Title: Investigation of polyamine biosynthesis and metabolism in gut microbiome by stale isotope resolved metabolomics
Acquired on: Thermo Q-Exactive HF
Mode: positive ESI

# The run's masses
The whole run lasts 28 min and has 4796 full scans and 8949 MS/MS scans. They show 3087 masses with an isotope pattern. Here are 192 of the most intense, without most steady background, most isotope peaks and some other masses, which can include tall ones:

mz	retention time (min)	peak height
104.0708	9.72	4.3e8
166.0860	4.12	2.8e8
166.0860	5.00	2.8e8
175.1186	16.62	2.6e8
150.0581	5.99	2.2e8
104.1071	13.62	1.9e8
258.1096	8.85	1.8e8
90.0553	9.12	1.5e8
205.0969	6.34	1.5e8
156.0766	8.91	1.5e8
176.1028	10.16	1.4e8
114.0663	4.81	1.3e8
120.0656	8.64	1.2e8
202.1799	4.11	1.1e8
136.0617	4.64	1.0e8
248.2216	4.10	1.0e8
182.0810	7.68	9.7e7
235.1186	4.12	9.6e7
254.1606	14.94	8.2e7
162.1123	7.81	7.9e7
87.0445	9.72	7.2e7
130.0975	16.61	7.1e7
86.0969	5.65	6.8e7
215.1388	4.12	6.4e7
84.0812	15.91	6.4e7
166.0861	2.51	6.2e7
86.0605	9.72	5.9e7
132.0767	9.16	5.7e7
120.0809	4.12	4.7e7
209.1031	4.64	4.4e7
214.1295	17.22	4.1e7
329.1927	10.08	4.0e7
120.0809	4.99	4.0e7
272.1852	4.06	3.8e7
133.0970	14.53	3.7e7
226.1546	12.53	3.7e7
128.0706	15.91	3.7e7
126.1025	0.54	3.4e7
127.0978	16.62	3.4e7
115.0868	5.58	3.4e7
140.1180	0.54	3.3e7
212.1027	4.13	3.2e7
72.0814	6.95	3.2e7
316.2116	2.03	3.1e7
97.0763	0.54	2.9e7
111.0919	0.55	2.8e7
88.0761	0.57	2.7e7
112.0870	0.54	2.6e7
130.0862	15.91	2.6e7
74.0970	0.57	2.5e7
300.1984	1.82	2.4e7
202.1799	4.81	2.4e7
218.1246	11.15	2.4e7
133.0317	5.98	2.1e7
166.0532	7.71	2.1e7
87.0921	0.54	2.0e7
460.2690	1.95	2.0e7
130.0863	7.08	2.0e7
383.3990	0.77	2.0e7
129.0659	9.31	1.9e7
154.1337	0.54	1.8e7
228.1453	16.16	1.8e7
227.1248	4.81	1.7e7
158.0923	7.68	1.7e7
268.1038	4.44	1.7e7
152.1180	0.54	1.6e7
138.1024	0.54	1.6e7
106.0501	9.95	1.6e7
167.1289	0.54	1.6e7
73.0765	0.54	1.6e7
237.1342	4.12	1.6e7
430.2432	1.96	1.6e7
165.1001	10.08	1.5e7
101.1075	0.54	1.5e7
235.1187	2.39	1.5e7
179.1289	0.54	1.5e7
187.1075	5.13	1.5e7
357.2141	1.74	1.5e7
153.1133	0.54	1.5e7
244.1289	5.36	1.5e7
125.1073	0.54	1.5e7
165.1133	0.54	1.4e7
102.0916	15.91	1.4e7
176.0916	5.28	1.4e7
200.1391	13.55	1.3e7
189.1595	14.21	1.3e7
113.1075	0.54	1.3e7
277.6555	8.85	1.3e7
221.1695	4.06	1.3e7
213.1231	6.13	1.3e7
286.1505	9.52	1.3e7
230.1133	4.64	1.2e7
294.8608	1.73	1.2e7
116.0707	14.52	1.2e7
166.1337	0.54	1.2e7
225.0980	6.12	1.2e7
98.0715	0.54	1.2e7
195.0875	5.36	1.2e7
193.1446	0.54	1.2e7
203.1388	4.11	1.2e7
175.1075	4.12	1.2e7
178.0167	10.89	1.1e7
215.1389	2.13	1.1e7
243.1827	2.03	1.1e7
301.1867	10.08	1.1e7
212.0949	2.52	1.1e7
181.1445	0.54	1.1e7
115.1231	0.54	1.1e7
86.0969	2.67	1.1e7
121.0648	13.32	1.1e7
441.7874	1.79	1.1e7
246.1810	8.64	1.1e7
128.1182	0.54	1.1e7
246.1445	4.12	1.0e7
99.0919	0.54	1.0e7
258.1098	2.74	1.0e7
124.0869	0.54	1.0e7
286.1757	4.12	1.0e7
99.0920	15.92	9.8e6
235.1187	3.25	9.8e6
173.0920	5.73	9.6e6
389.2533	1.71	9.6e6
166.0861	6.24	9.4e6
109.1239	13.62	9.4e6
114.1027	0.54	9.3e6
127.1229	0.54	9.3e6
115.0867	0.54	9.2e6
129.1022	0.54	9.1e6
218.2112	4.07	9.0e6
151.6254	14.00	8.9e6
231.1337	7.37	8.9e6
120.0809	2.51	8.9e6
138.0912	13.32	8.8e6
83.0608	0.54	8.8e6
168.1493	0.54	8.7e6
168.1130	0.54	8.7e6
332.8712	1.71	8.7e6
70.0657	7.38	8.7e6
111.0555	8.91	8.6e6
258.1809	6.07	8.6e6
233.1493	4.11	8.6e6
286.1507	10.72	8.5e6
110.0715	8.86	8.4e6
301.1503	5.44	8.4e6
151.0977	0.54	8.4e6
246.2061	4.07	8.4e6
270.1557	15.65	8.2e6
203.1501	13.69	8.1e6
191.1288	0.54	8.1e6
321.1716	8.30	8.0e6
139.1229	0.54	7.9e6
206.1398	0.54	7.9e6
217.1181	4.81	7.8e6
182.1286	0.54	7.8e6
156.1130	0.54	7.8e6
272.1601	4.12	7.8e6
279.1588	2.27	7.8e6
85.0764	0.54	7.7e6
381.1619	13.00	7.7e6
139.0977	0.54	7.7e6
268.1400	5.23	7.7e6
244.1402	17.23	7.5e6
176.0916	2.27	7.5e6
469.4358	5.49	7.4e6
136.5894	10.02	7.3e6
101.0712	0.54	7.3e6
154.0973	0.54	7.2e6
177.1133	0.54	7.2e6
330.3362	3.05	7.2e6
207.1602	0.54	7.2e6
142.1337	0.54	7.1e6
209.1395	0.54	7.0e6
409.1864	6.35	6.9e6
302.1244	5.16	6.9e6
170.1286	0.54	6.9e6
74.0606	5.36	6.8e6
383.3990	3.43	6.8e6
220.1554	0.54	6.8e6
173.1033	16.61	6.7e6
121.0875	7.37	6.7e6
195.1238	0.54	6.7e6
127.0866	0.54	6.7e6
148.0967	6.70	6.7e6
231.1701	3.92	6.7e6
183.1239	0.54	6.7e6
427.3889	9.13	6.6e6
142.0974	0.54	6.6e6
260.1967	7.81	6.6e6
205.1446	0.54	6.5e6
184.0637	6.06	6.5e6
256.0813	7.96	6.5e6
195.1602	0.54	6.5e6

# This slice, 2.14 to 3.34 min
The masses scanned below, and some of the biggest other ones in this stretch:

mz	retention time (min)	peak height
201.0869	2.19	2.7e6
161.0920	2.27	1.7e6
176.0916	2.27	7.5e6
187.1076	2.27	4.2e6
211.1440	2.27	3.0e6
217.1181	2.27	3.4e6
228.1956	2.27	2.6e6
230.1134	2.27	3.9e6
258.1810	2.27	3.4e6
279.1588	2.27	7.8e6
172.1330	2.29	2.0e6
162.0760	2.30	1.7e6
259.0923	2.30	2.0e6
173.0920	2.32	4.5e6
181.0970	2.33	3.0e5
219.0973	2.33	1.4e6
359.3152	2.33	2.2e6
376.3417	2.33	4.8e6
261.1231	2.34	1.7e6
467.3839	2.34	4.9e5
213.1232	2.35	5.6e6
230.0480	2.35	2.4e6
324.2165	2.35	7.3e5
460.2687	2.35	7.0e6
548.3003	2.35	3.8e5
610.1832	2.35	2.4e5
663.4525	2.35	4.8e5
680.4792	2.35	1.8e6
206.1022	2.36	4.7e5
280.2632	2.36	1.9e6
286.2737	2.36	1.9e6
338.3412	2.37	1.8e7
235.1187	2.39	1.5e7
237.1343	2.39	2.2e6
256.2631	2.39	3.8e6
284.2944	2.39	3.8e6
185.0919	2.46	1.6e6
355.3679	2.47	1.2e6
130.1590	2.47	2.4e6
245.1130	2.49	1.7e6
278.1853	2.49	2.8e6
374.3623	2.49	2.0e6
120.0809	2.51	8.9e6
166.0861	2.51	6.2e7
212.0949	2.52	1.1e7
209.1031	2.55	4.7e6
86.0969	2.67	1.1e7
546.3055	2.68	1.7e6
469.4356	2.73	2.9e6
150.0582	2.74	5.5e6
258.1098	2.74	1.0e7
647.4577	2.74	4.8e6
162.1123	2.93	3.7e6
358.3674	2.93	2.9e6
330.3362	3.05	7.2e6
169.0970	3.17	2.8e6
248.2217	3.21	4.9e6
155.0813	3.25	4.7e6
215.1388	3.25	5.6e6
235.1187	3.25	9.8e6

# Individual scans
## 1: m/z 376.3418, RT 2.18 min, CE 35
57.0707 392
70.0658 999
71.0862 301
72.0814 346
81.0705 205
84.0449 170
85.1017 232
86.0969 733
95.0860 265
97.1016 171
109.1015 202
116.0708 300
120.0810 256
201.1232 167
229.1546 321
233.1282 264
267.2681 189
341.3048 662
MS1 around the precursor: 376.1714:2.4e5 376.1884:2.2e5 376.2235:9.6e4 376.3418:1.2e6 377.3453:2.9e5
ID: Ion formula C21H46NO4+; adduct and structure open.
Fragment ions:
  57.0707: C4H9+
  71.0862: C5H11+
  81.0705: C6H9+
  85.1017: C6H13+
  95.0860: C7H11+
  97.1016: C7H13+
  109.1015: C8H13+
  267.2681: C18H35O+
  341.3048: C21H41O3+

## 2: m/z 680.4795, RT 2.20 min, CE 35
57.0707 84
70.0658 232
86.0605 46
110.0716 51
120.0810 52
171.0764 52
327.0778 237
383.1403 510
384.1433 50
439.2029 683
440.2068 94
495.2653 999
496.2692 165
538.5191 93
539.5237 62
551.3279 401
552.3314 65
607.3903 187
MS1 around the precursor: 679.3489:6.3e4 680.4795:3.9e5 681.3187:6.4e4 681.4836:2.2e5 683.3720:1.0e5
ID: Ion formula C42H67NO4P+; adduct and structure open. Likely class: Organic phosphoric acids and derivatives.
Fragment ions:
  57.0707: C4H9+
  327.0778: C18H16O4P+
  383.1403: C22H24O4P+
  439.2029: C26H32O4P+
  495.2653: C30H40O4P+
  551.3279: C34H48O4P+
  607.3903: C38H56O4P+

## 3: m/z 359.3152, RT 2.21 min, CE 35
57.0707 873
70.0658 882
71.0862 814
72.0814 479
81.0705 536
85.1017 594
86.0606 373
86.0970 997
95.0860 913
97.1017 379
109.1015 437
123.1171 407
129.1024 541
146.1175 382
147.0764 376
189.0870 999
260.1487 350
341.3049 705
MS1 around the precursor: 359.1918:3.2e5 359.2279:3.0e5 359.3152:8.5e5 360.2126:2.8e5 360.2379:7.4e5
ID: Precursor loses H2O to 341.3049. Small ions: 147.0764 C5H11N2O3+, 129.1024 C6H13N2O+, 123.1171 C9H15+, 109.1015 C8H13+, 97.1017 C7H13+, 95.0860 C7H11+, 86.0970 C5H12N+, 86.0606 C4H8NO+, 85.1017 C6H13+, 81.0705 C6H9+, 72.0814 C4H10N+, 71.0862 C5H11+, 70.0658 C4H8N+, 57.0707 C4H9+. Commonly read as 86.0970 (leucine or isoleucine immonium), 70.0658 (proline immonium), though other structures fit. The spectrum may be mixed.

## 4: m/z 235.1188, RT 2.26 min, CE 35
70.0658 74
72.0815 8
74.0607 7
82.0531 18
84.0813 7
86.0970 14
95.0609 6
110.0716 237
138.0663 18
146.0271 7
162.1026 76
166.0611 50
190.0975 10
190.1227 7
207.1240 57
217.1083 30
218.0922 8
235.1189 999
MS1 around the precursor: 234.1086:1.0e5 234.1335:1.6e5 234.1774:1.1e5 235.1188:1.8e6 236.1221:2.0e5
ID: Putatively Cyclo(his-pro) (C11H14N4O2, [M+H]+): O=C1NC(Cc2cnc[nH]2)C(=O)N2CCCC12 Isomers are not excluded.
Fragment ions:
  70.0658: C4H8N+
  110.0716: C5H8N3+
  138.0663: C6H8N3O+
  162.1026: C9H12N3+
  166.0611: C7H8N3O2+
  190.0975: C10H12N3O+
  207.1240: C10H15N4O+
  217.1083: C11H13N4O+
  235.1189: C11H15N4O2+ (precursor)

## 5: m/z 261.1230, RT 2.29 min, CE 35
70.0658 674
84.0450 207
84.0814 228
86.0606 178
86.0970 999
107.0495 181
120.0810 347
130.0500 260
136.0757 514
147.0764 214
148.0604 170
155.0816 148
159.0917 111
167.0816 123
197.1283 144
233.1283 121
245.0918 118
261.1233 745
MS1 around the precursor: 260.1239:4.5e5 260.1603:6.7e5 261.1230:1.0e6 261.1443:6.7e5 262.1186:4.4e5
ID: [M+H]+ of C14H16N2O3; probably cyclo(tyrosyl-prolyl), O=C1NC(Cc2ccc(O)cc2)C(=O)N2CCCC12 or a near isomer. The spectrum may be mixed.
Fragment ions:
  70.0658: C4H8N+
  84.0450: C4H6NO+
  84.0814: C5H10N+
  86.0606: C4H8NO+
  86.0970: C5H12N+
  107.0495: C7H7O+
  120.0810: C8H10N+
  130.0500: C5H8NO3+
  136.0757: C8H10NO+
  147.0764: C5H11N2O3+
  155.0816: C7H11N2O2+
  159.0917: C10H11N2+
  167.0816: C8H11N2O2+
  233.1283: C13H17N2O2+
  245.0918: C13H13N2O3+
  261.1233: C14H17N2O3+ (precursor)

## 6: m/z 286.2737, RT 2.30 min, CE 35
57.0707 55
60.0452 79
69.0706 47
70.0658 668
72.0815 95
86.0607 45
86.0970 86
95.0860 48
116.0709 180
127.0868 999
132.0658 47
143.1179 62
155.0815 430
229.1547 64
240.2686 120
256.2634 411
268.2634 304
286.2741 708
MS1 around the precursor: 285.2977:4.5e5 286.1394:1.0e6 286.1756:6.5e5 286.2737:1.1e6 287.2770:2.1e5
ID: Ion formula C17H36NO2+; adduct and structure open. The spectrum may be mixed.
Fragment ions:
  57.0707: C4H9+
  60.0452: C2H6NO+
  69.0706: C5H9+
  70.0658: C4H8N+
  72.0815: C4H10N+
  86.0607: C4H8NO+
  86.0970: C5H12N+
  95.0860: C7H11+
  116.0709: C5H10NO2+
  240.2686: C16H34N+
  256.2634: C16H34NO+
  268.2634: C17H34NO+
  286.2741: C17H36NO2+ (precursor)

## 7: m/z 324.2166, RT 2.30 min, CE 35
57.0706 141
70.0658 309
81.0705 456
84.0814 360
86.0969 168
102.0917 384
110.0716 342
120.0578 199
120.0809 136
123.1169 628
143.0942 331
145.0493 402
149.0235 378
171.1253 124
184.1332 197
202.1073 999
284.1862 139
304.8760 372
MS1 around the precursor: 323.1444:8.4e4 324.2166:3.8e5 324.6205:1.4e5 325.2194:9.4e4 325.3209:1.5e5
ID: Best ion formula, uncertain: C18H30NO4+.
Fragment ions:
  57.0706: C4H9+
  70.0658: C4H8N+
  81.0705: C6H9+
  84.0814: C5H10N+
  86.0969: C5H12N+
  102.0917: C5H12NO+
  120.0578: C8H8O+•
  120.0809: C8H10N+
  123.1169: C9H15+
  145.0493: C6H9O4+
  149.0235: C8H5O3+
  184.1332: C10H18NO2+
  202.1073: C9H16NO4+
  284.1862: C15H26NO4+

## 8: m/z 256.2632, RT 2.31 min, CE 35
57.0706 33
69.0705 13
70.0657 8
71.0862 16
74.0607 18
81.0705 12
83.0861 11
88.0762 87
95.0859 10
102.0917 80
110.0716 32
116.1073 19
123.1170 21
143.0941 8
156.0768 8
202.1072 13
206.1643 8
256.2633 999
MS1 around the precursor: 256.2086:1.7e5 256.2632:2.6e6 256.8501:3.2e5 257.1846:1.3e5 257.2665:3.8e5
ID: [M+H]+ of C16H33NO; probably Palmitamide, CCCCCCCCCCCCCCCC(N)=O or a near isomer. Likely class: Fatty Acyls.
Fragment ions:
  57.0706: C4H9+
  69.0705: C5H9+
  70.0657: C4H8N+
  71.0862: C5H11+
  74.0607: C3H8NO+
  81.0705: C6H9+
  83.0861: C6H11+
  88.0762: C4H10NO+
  95.0859: C7H11+
  102.0917: C5H12NO+
  116.1073: C6H14NO+
  123.1170: C9H15+
  256.2633: C16H34NO+ (precursor)

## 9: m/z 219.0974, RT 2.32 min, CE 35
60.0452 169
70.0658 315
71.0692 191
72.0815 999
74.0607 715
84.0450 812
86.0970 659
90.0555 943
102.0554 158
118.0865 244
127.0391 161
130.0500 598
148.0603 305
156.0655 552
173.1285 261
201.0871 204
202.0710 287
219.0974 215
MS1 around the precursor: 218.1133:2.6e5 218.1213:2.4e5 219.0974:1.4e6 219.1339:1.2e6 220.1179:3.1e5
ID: Ion C8H15N2O5+, likely [M+H]+ of C8H14N2O5; structure open. Likely class: Carboxylic acids and derivatives. A better scan would help confirm this.
Fragment ions:
  60.0452: C2H6NO+
  70.0658: C4H8N+
  72.0815: C4H10N+
  74.0607: C3H8NO+
  84.0450: C4H6NO+
  86.0970: C5H12N+
  90.0555: C3H8NO2+
  102.0554: C4H8NO2+
  118.0865: C5H12NO2+
  127.0391: C6H7O3+
  130.0500: C5H8NO3+
  148.0603: C5H10NO4+
  156.0655: C7H10NO3+
  201.0871: C8H13N2O4+
  202.0710: C8H12NO5+
  219.0974: C8H15N2O5+ (precursor)
Ranked candidates for C8H14N2O5 [M+H]+:
  0.18 CC(NC(=O)CCC(N)C(=O)O)C(=O)O
  0.82 none of these

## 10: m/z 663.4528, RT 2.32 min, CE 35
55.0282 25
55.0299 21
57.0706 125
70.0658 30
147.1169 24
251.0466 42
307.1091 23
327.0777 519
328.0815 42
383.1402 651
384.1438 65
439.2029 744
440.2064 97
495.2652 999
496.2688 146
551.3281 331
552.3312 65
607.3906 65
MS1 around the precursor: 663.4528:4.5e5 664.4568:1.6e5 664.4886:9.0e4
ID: [M+H]+ of C42H63O4P; probably Tris(2,4-di-tert-butylphenyl)phosphate, CC(C)(C)c1ccc(OP(=O)(Oc2ccc(C(C)(C)C)cc2C(C)(C)C)Oc2ccc(C(C)(C)C)cc2C(C)(C)C)c(C(C)(C)C)c1 or a near isomer.
Fragment ions:
  57.0706: C4H9+
  251.0466: C12H12O4P+
  327.0777: C18H16O4P+
  383.1402: C22H24O4P+
  439.2029: C26H32O4P+
  495.2652: C30H40O4P+
  551.3281: C34H48O4P+
  607.3906: C38H56O4P+
Ranked candidates for C42H63O4P [M+H]+:
  0.38 Tris(2,4-di-tert-butylphenyl)phosphate, CC(C)(C)c1ccc(OP(=O)(Oc2ccc(C(C)(C)C)cc2C(C)(C)C)Oc2ccc(C(C)(C)C)cc2C(C)(C)C)c(C(C)(C)C)c1
  0.05 tris(3,5-ditert-butylphenyl) phosphate, CC(C)(C)c1cc(OP(=O)(Oc2cc(C(C)(C)C)cc(C(C)(C)C)c2)Oc2cc(C(C)(C)C)cc(C(C)(C)C)c2)cc(C(C)(C)C)c1
  0.05 tris[2-(2,4,4-trimethylpentan-2-yl)phenyl] phosphate, CC(C)(C)CC(C)(C)c1ccccc1OP(=O)(Oc1ccccc1C(C)(C)CC(C)(C)C)Oc1ccccc1C(C)(C)CC(C)(C)C
  0.52 none of these

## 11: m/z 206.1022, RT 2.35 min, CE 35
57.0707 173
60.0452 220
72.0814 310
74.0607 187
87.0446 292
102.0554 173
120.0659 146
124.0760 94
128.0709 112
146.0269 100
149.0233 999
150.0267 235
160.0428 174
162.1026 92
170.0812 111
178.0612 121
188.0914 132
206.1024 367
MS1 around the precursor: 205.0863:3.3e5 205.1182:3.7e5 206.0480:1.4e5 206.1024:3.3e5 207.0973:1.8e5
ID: Ion C8H16NO5+, likely [M+H]+ of C8H15NO5; structure open.
Fragment ions:
  57.0707: C4H9+
  60.0452: C2H6NO+
  72.0814: C4H10N+
  74.0607: C3H8NO+
  87.0446: C4H7O2+
  102.0554: C4H8NO2+
  120.0659: C4H10NO3+
  124.0760: C7H10NO+
  128.0709: C6H10NO2+
  170.0812: C8H12NO3+
  188.0914: C8H14NO4+
  206.1024: C8H16NO5+ (precursor)

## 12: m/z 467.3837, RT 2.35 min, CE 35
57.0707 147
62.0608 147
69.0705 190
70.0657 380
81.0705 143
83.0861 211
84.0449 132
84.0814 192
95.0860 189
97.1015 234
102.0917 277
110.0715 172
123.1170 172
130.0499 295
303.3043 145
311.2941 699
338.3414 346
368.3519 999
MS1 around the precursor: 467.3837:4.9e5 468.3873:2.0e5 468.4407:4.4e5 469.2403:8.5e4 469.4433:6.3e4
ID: Best ion formula, uncertain: C27H51N2O4+.
Fragment ions:
  57.0707: C4H9+
  62.0608: C2H8NO+
  69.0705: C5H9+
  70.0657: C4H8N+
  81.0705: C6H9+
  83.0861: C6H11+
  84.0449: C4H6NO+
  84.0814: C5H10N+
  95.0860: C7H11+
  97.1015: C7H13+
  102.0917: C5H12NO+
  123.1170: C9H15+
  130.0499: C5H8NO3+
  303.3043: C22H39+
  311.2941: C20H39O2+
  338.3414: C22H44NO+
  368.3519: C23H46NO2+

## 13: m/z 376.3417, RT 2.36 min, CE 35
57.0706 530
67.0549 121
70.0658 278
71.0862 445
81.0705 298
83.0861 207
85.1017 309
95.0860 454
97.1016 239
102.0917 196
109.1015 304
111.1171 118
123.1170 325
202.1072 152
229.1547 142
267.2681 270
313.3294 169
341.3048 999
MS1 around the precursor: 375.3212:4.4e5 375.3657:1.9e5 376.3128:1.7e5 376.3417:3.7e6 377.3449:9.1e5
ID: Ion formula C21H46NO4+; adduct and structure open.
Fragment ions:
  57.0706: C4H9+
  67.0549: C5H7+
  71.0862: C5H11+
  81.0705: C6H9+
  83.0861: C6H11+
  85.1017: C6H13+
  95.0860: C7H11+
  97.1016: C7H13+
  109.1015: C8H13+
  111.1171: C8H15+
  123.1170: C9H15+
  267.2681: C18H35O+
  341.3048: C21H41O3+

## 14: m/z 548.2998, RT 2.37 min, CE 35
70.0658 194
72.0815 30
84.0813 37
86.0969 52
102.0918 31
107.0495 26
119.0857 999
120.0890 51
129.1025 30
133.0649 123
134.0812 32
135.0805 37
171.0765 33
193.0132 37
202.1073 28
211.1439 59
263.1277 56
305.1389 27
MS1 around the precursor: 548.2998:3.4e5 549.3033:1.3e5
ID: Small ions: 119.0857 C9H11+, 86.0969 C5H12N+, 70.0658 C4H8N+. Commonly read as 70.0658 (proline immonium), though other structures fit.

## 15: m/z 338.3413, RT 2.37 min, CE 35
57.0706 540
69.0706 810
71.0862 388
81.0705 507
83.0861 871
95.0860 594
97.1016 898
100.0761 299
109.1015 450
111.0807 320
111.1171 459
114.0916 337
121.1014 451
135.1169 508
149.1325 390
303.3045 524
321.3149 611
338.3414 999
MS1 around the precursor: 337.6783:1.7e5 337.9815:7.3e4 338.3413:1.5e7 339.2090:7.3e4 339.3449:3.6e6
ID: Ion formula C22H44NO+; adduct and structure open.
Fragment ions:
  57.0706: C4H9+
  69.0706: C5H9+
  71.0862: C5H11+
  81.0705: C6H9+
  83.0861: C6H11+
  95.0860: C7H11+
  97.1016: C7H13+
  100.0761: C5H10NO+
  109.1015: C8H13+
  111.0807: C7H11O+
  111.1171: C8H15+
  114.0916: C6H12NO+
  121.1014: C9H13+
  135.1169: C10H15+
  149.1325: C11H17+
  303.3045: C22H39+
  321.3149: C22H41O+
  338.3414: C22H44NO+ (precursor)

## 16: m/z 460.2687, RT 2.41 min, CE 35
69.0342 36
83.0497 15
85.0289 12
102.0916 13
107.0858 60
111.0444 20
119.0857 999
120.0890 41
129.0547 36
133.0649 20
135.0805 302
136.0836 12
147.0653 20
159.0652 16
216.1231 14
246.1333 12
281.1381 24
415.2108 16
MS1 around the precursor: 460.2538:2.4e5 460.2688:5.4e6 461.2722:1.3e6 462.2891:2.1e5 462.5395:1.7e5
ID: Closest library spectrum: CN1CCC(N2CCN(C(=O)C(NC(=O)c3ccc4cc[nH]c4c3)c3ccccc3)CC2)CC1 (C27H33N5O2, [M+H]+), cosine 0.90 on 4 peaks; too weak to name it. Ranked ion formulas (unconfirmed): C26H38NO6+ 0.87. Assuming C26H38NO6+: peaks explained: 135.0805 C9H11O+, 119.0857 C9H11+, 107.0858 C8H11+.

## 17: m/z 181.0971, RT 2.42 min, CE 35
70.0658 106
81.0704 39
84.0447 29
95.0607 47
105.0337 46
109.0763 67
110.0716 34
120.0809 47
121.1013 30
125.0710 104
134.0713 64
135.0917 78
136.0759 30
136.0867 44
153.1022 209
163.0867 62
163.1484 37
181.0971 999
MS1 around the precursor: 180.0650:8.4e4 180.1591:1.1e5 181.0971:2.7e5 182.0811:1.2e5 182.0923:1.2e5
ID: Ion formula C9H13N2O2+; adduct and structure open.
Fragment ions:
  70.0658: C4H8N+
  81.0704: C6H9+
  84.0447: C4H6NO+
  95.0607: C5H7N2+
  105.0337: C7H5O+
  109.0763: C6H9N2+
  120.0809: C8H10N+
  125.0710: C6H9N2O+
  135.0917: C8H11N2+
  136.0759: C8H10NO+
  153.1022: C8H13N2O+
  163.0867: C9H11N2O+
  181.0971: C9H13N2O2+ (precursor)

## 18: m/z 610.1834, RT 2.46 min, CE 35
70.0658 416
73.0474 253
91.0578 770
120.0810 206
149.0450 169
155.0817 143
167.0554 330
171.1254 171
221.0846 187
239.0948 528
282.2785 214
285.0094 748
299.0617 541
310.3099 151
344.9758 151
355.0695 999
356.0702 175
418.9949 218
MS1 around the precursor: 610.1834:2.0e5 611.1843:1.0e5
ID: Reads as siloxane background ion.

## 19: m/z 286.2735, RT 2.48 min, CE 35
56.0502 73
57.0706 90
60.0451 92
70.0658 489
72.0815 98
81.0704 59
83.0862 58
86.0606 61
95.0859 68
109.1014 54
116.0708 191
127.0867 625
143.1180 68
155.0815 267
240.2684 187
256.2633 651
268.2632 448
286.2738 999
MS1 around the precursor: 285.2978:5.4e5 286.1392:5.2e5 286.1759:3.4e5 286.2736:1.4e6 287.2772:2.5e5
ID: Ion formula C17H36NO2+; adduct and structure open.
Fragment ions:
  56.0502: C3H6N+
  57.0706: C4H9+
  60.0451: C2H6NO+
  70.0658: C4H8N+
  72.0815: C4H10N+
  81.0704: C6H9+
  83.0862: C6H11+
  86.0606: C4H8NO+
  95.0859: C7H11+
  109.1014: C8H13+
  116.0708: C5H10NO2+
  240.2684: C16H34N+
  256.2633: C16H34NO+
  268.2632: C17H34NO+
  286.2738: C17H36NO2+ (precursor)

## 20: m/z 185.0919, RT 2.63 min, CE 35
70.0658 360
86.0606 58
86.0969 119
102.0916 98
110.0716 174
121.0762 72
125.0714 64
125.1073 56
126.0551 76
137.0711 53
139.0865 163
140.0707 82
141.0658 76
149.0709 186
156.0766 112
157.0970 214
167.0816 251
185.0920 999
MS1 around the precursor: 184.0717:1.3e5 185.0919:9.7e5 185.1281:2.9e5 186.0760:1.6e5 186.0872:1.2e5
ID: Ion formula C8H13N2O3+; adduct and structure open.
Fragment ions:
  70.0658: C4H8N+
  86.0606: C4H8NO+
  86.0969: C5H12N+
  102.0916: C5H12NO+
  121.0762: C7H9N2+
  125.0714: C6H9N2O+
  126.0551: C6H8NO2+
  137.0711: C7H9N2O+
  139.0865: C7H11N2O+
  140.0707: C7H10NO2+
  141.0658: C6H9N2O2+
  149.0709: C8H9N2O+
  157.0970: C7H13N2O2+
  167.0816: C8H11N2O2+
  185.0920: C8H13N2O3+ (precursor)

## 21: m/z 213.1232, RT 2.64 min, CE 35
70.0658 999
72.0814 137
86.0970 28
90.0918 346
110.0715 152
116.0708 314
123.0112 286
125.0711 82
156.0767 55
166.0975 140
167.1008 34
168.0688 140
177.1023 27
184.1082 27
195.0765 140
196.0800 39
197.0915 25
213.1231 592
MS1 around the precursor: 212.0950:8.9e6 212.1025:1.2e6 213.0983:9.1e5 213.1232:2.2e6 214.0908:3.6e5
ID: Ion C10H17N2O3+, likely [M+H]+ of C10H16N2O3; structure open. Likely class: Carboxylic acids and derivatives.
Fragment ions:
  70.0658: C4H8N+
  72.0814: C4H10N+
  90.0918: C4H12NO+
  116.0708: C5H10NO2+
  125.0711: C6H9N2O+
  213.1231: C10H17N2O3+ (precursor)
Ranked candidates for C10H16N2O3 [M+H]+:
  0.44 Pro-Pro, O=C(O)C1CCCN1C(=O)C1CCCN1
  0.56 none of these

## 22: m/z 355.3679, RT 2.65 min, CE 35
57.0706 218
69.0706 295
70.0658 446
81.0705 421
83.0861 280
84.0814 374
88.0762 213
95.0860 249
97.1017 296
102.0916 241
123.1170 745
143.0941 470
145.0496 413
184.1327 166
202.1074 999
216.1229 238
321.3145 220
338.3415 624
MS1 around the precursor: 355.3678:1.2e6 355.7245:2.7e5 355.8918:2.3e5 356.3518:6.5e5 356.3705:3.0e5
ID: Ion formula C22H47N2O+; adduct and structure open.
Fragment ions:
  57.0706: C4H9+
  69.0706: C5H9+
  70.0658: C4H8N+
  81.0705: C6H9+
  83.0861: C6H11+
  84.0814: C5H10N+
  88.0762: C4H10NO+
  95.0860: C7H11+
  97.1017: C7H13+
  102.0916: C5H12NO+
  123.1170: C9H15+
  338.3415: C22H44NO+

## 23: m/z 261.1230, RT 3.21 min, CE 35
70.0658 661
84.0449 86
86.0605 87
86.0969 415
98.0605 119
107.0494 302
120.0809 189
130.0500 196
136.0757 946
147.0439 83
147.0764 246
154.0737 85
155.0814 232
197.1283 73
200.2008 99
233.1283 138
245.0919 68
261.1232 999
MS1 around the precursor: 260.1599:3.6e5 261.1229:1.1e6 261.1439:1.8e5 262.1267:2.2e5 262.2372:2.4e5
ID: Tentative: cyclo(tyrosyl-prolyl) (C14H16N2O3, [M+H]+), O=C1C(Cc2ccc(O)cc2)N=C(O)C2CCCN12, or a close isomer.
Fragment ions:
  70.0658: C4H8N+
  98.0605: C5H8NO+
  107.0494: C7H7O+
  136.0757: C8H10NO+
  147.0439: C9H7O2+
  155.0814: C7H11N2O2+
  233.1283: C13H17N2O2+
  261.1232: C14H17N2O3+ (precursor)

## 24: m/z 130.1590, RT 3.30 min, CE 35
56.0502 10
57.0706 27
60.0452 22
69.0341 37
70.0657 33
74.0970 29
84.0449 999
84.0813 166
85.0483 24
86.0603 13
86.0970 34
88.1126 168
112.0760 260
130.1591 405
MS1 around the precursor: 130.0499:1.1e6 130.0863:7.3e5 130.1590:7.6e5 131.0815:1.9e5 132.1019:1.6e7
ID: Ion formula C8H20N+; adduct and structure open. Much of the strong signal is not assigned to this ion. The spectrum may be mixed.

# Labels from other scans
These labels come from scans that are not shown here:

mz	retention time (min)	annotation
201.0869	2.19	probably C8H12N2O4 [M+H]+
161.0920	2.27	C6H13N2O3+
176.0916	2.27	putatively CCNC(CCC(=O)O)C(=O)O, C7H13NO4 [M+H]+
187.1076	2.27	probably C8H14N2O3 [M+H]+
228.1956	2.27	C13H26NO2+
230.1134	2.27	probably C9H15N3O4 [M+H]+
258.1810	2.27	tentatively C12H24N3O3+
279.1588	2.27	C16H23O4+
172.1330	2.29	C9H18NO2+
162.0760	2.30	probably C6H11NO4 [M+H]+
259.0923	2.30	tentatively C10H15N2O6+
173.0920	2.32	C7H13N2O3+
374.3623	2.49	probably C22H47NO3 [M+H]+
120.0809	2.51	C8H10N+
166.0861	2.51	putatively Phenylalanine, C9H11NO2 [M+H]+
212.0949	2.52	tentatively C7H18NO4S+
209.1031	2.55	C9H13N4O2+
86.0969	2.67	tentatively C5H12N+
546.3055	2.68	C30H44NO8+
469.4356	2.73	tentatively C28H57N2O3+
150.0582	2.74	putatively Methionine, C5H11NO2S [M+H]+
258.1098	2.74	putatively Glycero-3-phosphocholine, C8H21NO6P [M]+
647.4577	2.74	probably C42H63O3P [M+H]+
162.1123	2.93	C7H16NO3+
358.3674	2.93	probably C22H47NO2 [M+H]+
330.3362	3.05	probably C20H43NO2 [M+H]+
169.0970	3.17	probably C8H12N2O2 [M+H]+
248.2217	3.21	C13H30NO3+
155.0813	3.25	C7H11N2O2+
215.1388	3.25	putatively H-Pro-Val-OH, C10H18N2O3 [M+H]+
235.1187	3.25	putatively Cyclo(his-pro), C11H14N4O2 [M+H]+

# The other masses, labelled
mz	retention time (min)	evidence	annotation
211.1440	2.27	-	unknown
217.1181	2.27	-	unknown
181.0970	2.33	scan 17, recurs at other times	C9H13N2O2+ (perhaps background, or a peak's tail)
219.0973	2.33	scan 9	probably C8H14N2O5 [M+H]+
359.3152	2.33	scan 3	unknown
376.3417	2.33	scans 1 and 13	C21H46NO4+
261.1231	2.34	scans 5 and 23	likely cyclo(tyrosyl-prolyl) or an isomer, C14H16N2O3 [M+H]+ (the spectrum may be mixed)
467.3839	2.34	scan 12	tentatively C27H51N2O4+
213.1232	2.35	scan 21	probably C10H16N2O3 [M+H]+
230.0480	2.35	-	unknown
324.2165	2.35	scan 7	tentatively C18H30NO4+
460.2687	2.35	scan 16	unknown
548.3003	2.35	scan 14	unknown
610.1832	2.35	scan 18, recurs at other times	probably a siloxane background ion (perhaps background, or a peak's tail)
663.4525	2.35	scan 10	likely Tris(2,4-di-tert-butylphenyl)phosphate or an isomer, C42H63O4P [M+H]+, usually a lab contaminant
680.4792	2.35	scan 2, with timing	probably [M+NH4]+ of the molecule that gives 663.4525 (likely Tris(2,4-di-tert-butylphenyl)phosphate or an isomer), usually a lab contaminant
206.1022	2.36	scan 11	probably C8H15NO5 [M+H]+
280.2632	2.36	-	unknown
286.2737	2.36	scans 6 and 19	C17H36NO2+ (the spectrum may be mixed)
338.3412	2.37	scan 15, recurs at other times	C22H44NO+ (perhaps background, or a peak's tail)
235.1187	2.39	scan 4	putatively Cyclo(his-pro), C11H14N4O2 [M+H]+
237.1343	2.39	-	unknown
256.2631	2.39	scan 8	likely Palmitamide or an isomer, C16H33NO [M+H]+, usually a lab contaminant
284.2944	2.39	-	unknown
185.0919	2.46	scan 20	C8H13N2O3+
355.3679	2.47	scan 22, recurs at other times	C22H47N2O+ (perhaps background, or a peak's tail)
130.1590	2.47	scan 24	probably C8H20N+ (the spectrum may be mixed)
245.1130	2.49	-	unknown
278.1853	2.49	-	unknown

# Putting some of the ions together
- At 2.35 min, 2 masses probably come from one molecule, likely Tris(2,4-di-tert-butylphenyl)phosphate or an isomer (C42H63O4P), usually a lab contaminant: 663.4525 [M+H]+ and 680.4792 [M+NH4]+.